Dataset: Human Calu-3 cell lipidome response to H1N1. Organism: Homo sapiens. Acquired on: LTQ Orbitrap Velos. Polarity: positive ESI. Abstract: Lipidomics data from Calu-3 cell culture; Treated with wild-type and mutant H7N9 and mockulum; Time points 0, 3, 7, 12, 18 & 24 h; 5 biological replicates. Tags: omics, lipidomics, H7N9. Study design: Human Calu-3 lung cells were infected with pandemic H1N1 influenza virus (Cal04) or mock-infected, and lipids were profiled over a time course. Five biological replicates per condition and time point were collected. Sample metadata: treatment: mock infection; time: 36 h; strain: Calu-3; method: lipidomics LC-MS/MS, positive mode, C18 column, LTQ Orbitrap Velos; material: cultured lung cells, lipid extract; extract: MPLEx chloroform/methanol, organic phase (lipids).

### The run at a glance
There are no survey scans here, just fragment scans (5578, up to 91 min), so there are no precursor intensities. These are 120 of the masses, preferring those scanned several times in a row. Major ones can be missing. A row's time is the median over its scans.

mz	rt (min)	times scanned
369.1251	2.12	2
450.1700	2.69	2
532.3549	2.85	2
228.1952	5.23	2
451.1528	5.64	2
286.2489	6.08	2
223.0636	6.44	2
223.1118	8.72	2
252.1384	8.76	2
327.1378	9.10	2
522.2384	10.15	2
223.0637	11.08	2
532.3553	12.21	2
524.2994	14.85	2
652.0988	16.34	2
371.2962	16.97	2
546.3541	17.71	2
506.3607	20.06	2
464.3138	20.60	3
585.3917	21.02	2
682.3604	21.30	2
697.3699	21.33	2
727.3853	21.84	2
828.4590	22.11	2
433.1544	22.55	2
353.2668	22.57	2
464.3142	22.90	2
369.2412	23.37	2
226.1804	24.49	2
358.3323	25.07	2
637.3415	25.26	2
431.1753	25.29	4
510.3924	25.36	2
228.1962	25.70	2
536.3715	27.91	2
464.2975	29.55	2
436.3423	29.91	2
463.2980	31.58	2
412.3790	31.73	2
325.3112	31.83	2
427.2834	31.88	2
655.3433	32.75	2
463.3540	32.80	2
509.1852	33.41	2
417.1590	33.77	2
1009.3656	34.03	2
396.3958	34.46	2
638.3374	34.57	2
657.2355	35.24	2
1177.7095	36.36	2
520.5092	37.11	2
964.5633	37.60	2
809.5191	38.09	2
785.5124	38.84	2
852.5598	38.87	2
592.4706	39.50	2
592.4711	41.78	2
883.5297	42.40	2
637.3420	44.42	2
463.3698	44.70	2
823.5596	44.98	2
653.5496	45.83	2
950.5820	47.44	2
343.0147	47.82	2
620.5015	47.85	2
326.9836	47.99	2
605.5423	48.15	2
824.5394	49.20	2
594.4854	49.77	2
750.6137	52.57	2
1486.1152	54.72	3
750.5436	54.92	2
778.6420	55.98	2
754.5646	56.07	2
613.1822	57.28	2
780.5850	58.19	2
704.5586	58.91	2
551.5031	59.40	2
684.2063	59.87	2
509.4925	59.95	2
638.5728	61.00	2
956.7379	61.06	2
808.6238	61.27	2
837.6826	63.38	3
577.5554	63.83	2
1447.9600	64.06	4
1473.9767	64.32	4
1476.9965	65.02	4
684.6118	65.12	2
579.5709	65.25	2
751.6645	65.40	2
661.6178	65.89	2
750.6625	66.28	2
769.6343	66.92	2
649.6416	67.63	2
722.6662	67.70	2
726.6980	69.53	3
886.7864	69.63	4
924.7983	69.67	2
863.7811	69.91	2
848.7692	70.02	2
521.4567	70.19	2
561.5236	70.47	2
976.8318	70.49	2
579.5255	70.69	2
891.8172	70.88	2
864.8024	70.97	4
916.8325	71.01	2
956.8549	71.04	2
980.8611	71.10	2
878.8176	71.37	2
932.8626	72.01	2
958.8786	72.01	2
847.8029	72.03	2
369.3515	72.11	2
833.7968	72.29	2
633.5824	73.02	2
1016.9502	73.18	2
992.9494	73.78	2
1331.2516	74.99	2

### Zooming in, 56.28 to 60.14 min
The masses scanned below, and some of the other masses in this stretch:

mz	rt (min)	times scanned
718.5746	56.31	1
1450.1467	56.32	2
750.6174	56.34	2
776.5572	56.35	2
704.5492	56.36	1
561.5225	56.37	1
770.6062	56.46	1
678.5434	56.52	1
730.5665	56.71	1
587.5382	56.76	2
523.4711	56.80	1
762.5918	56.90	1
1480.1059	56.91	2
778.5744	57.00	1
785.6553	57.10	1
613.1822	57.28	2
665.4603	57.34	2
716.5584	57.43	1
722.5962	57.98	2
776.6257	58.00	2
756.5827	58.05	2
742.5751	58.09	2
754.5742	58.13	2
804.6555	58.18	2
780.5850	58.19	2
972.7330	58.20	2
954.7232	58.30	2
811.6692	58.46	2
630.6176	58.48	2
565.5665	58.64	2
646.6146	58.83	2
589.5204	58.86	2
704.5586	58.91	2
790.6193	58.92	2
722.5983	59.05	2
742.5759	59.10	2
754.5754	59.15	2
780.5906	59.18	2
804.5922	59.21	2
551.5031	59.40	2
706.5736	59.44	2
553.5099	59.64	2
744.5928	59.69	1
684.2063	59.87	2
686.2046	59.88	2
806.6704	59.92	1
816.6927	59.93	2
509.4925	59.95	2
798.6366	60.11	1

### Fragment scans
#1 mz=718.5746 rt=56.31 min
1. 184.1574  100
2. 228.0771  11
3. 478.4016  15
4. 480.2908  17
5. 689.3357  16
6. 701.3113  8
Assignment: Ion formula probably C40H81NO7P+. This scan alone may not settle the call. Much of the strong signal is not assigned to this ion.

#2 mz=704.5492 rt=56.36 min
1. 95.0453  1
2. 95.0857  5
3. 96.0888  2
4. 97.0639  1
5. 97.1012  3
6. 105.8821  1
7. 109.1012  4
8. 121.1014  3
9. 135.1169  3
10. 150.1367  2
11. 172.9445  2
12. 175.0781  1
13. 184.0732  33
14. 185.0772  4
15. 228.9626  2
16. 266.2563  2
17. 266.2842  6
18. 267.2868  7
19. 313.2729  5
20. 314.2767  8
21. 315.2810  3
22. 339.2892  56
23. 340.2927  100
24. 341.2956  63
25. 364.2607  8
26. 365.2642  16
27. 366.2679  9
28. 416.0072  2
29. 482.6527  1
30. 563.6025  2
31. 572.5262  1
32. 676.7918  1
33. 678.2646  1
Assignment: Ion formula probably C39H77NO7P+. What was isolated is the M+2 isotope of that ion. (p = 0.57)

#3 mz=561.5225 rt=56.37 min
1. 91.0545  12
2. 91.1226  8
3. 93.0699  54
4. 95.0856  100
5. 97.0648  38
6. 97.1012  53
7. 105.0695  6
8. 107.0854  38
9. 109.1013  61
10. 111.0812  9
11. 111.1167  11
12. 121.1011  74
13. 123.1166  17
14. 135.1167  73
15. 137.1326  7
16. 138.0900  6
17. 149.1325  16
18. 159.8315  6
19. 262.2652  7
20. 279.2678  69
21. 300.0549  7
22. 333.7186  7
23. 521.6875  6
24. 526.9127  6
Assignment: C37H69O3+; most likely C37H68O3 as [M+H]+. No structure assigned. (p = 0.80).
Assigned peaks:
91.0545 = C7H7+
93.0699 = C7H9+
95.0856 = C7H11+
97.0648 = C6H9O+
97.1012 = C7H13+
105.0695 = C8H9+
107.0854 = C8H11+
109.1013 = C8H13+
111.0812 = C7H11O+
111.1167 = C8H15+
121.1011 = C9H13+
123.1166 = C9H15+
135.1167 = C10H15+
137.1326 = C10H17+
149.1325 = C11H17+
279.2678 = C19H35O+

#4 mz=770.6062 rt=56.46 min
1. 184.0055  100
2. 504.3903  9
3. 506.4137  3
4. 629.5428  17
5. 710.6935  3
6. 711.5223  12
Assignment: Ion formula probably C44H85NO7P+.

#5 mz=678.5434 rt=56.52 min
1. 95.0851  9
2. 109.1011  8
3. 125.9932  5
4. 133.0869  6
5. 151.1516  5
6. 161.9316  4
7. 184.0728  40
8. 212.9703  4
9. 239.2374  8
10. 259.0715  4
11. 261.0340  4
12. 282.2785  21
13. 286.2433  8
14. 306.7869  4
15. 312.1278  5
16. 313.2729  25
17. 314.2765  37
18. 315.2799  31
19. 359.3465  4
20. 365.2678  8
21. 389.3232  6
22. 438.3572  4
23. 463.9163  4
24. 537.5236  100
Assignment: The ion is C37H77NO7P+. (p = 0.99).
Assigned peaks:
95.0851 = C7H11+
109.1011 = C8H13+
184.0728 = C5H15NO4P+
239.2374 = C16H31O+
282.2785 = C18H36NO+
313.2729 = C19H37O3+
365.2678 = C22H37O4+
537.5236 = C35H69O3+

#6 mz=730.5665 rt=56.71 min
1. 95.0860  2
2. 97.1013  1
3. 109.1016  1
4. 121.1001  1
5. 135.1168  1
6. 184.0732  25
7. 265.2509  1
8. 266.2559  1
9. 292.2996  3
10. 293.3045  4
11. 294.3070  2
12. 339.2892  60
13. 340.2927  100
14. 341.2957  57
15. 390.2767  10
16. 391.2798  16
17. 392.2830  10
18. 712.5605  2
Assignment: Ion formula probably C41H79NO7P+. What was isolated is the M+2 isotope of that ion. (p = 0.62)

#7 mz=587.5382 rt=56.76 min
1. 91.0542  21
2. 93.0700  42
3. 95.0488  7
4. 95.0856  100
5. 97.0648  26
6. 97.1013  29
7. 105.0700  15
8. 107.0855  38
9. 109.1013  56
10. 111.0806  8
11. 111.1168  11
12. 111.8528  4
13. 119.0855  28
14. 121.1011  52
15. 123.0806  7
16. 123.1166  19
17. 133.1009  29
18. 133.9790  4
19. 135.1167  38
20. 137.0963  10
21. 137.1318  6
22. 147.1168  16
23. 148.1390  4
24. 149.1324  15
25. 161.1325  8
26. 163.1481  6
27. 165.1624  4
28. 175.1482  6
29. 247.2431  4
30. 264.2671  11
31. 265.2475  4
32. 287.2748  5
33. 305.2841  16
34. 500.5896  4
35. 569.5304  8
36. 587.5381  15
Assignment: Ion formula probably C39H71O3+. (p = 0.71).
Assigned peaks:
91.0542 = C7H7+
93.0700 = C7H9+
95.0488 = C6H7O+
95.0856 = C7H11+
97.0648 = C6H9O+
97.1013 = C7H13+
105.0700 = C8H9+
107.0855 = C8H11+
109.1013 = C8H13+
111.0806 = C7H11O+
111.1168 = C8H15+
119.0855 = C9H11+
121.1011 = C9H13+
123.0806 = C8H11O+
123.1166 = C9H15+
133.1009 = C10H13+
135.1167 = C10H15+
137.0963 = C9H13O+
137.1318 = C10H17+
147.1168 = C11H15+
149.1324 = C11H17+
161.1325 = C12H17+
163.1481 = C12H19+
175.1482 = C13H19+
287.2748 = C21H35+
305.2841 = C21H37O+
569.5304 = C39H69O2+ (H2O lost)
587.5381 = C39H71O3+ precursor

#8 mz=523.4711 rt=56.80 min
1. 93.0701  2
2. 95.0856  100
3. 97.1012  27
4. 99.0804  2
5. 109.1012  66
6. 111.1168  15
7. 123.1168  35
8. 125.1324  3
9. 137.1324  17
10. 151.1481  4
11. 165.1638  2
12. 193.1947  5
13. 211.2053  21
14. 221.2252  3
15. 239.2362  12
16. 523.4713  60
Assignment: Ion formula probably C33H63O4+.
Assigned peaks:
95.0856 = C7H11+
97.1012 = C7H13+
109.1012 = C8H13+
111.1168 = C8H15+
123.1168 = C9H15+
137.1324 = C10H17+
151.1481 = C11H19+
193.1947 = C14H25+
211.2053 = C14H27O+
239.2362 = C16H31O+
523.4713 = C33H63O4+ precursor

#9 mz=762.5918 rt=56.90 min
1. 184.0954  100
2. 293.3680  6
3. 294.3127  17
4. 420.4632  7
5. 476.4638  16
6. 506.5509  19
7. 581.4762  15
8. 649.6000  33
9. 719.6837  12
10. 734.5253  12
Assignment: Ion formula probably C42H83NO8P+. What was isolated is the M+2 isotope of that ion.

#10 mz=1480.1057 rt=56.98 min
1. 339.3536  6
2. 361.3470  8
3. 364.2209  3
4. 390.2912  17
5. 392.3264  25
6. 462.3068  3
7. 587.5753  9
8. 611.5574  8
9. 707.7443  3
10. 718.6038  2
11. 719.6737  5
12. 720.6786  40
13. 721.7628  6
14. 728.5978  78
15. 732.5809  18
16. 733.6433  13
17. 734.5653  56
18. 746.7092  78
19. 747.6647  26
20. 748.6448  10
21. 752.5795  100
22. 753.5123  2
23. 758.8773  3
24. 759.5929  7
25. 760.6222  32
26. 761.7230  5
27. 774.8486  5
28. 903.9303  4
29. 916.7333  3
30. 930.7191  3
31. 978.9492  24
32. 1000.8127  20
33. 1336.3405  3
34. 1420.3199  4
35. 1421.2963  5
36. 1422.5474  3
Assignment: Ion formula probably C84H157N2O14P2+. Another ion of the same compound would help confirm this. Much of the strong signal is not assigned to this ion.

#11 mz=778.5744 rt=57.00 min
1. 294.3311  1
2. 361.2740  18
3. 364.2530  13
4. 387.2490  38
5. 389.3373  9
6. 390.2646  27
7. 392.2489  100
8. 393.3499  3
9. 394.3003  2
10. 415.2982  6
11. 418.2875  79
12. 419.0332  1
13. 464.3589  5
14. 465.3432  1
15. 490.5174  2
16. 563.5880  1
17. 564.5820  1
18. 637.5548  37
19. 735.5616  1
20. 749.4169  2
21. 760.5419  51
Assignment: A weak lead: PE O-40:6, C45H80NO7P, [M+H]+. (p = 0.51).
Assigned peaks:
361.2740 = C23H37O3+
387.2490 = C17H40O7P+
390.2646 = C23H36NO4+
637.5548 = C43H73O3+
760.5419 = C45H77O7P+•

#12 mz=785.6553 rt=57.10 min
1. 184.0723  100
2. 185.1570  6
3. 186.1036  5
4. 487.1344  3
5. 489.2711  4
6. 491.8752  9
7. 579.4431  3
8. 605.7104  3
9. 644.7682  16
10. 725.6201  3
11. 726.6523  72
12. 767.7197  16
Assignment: SM 40:2;O2, C45H89N2O6P, [M+H]+; sphingomyelin by its class-specific fragments.
Assigned peaks:
726.6523 = C44H89NO4P+ (CHNO2 lost)

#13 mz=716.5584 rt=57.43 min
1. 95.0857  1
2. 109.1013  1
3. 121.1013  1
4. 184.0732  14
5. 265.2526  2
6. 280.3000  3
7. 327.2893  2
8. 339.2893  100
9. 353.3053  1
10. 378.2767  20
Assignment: The ion is C40H79NO7P+. (p = 1.00).
Assigned peaks:
184.0732 = C5H15NO4P+
339.2893 = C21H39O3+
378.2767 = C19H41NO4P+

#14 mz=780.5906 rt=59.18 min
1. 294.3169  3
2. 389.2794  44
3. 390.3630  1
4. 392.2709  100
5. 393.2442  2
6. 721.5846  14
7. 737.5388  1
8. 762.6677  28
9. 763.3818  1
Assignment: A weak lead: PE 40:3, C45H84NO8P, [M+H-H2O]+. This scan alone may not settle the call. (p = 0.70)

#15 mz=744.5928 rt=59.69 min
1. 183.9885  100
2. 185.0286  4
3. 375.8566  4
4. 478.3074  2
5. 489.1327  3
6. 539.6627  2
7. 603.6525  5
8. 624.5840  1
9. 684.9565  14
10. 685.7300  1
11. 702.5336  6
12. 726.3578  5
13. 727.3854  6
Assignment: Ranked ion formulas (unconfirmed): C42H83NO7P+ 0.13. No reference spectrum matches.

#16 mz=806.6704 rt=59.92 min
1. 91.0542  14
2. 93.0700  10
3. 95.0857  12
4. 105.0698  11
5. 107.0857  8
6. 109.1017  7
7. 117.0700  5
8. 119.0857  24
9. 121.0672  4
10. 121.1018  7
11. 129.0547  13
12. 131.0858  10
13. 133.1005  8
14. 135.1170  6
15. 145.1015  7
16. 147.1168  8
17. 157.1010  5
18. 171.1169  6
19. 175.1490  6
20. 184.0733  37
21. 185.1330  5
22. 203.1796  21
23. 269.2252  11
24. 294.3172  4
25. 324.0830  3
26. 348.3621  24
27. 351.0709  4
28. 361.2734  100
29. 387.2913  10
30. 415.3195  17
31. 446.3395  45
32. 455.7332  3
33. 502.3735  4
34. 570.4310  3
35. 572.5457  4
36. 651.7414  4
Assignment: By mass alone: 171.1169 C13H15+, 147.1168 C11H15+, 145.1015 C11H13+, 135.1170 C10H15+, 133.1005 C10H13+, 131.0858 C10H11+, 129.0547 C6H9O3+, 121.1018 C9H13+, 119.0857 C9H11+, 117.0700 C9H9+, 109.1017 C8H13+, 107.0857 C8H11+, 105.0698 C8H9+, 95.0857 C7H11+, 93.0700 C7H9+, 91.0542 C7H7+. No confident formula. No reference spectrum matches.

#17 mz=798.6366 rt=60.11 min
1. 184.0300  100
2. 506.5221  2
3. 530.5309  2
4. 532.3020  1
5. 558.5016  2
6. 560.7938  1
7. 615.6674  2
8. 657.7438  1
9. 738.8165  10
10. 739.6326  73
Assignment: Ion formula probably C46H89NO7P+.

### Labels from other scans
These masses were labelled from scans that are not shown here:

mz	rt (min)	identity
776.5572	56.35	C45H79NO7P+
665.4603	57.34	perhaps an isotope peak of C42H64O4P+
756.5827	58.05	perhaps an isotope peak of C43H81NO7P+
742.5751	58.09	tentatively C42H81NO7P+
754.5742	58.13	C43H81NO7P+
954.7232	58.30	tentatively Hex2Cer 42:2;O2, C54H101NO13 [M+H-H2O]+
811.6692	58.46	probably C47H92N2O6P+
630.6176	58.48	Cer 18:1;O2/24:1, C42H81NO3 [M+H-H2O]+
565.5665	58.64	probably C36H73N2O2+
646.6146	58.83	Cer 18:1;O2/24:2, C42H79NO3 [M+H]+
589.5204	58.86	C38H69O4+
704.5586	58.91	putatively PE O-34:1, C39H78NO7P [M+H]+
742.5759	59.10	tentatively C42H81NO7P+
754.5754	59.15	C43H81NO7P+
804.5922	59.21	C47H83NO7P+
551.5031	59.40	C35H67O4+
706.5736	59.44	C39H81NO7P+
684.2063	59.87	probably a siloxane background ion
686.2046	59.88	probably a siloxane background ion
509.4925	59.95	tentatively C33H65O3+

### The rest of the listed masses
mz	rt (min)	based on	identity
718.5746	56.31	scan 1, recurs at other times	tentatively C40H81NO7P+ (the spectrum may be mixed) (perhaps background, or a peak's tail)
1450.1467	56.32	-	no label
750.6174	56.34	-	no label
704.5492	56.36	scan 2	perhaps an isotope peak of C39H77NO7P+
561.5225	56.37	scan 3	probably C37H68O3 [M+H]+
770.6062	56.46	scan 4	tentatively C44H85NO7P+
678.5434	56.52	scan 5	C37H77NO7P+
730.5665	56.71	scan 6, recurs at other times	perhaps an isotope peak of C41H79NO7P+ (perhaps background, or a peak's tail)
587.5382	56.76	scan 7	tentatively C39H71O3+
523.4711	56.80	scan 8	tentatively C33H63O4+
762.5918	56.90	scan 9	perhaps an isotope peak of C42H83NO8P+
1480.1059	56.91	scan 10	tentatively C84H157N2O14P2+ (the spectrum may be mixed)
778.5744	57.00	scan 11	tentatively PE O-40:6, C45H80NO7P [M+H]+
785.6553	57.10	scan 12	SM 40:2;O2, C45H89N2O6P [M+H]+
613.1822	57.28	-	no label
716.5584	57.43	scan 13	C40H79NO7P+
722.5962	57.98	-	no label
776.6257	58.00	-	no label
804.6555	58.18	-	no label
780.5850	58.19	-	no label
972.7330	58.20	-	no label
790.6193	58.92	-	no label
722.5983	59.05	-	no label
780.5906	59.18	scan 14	tentatively PE 40:3, C45H84NO8P [M+H-H2O]+
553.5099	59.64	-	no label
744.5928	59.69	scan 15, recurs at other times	no label (perhaps background, or a peak's tail)
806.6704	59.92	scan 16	no label
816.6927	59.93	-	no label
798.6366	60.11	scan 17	tentatively C46H89NO7P+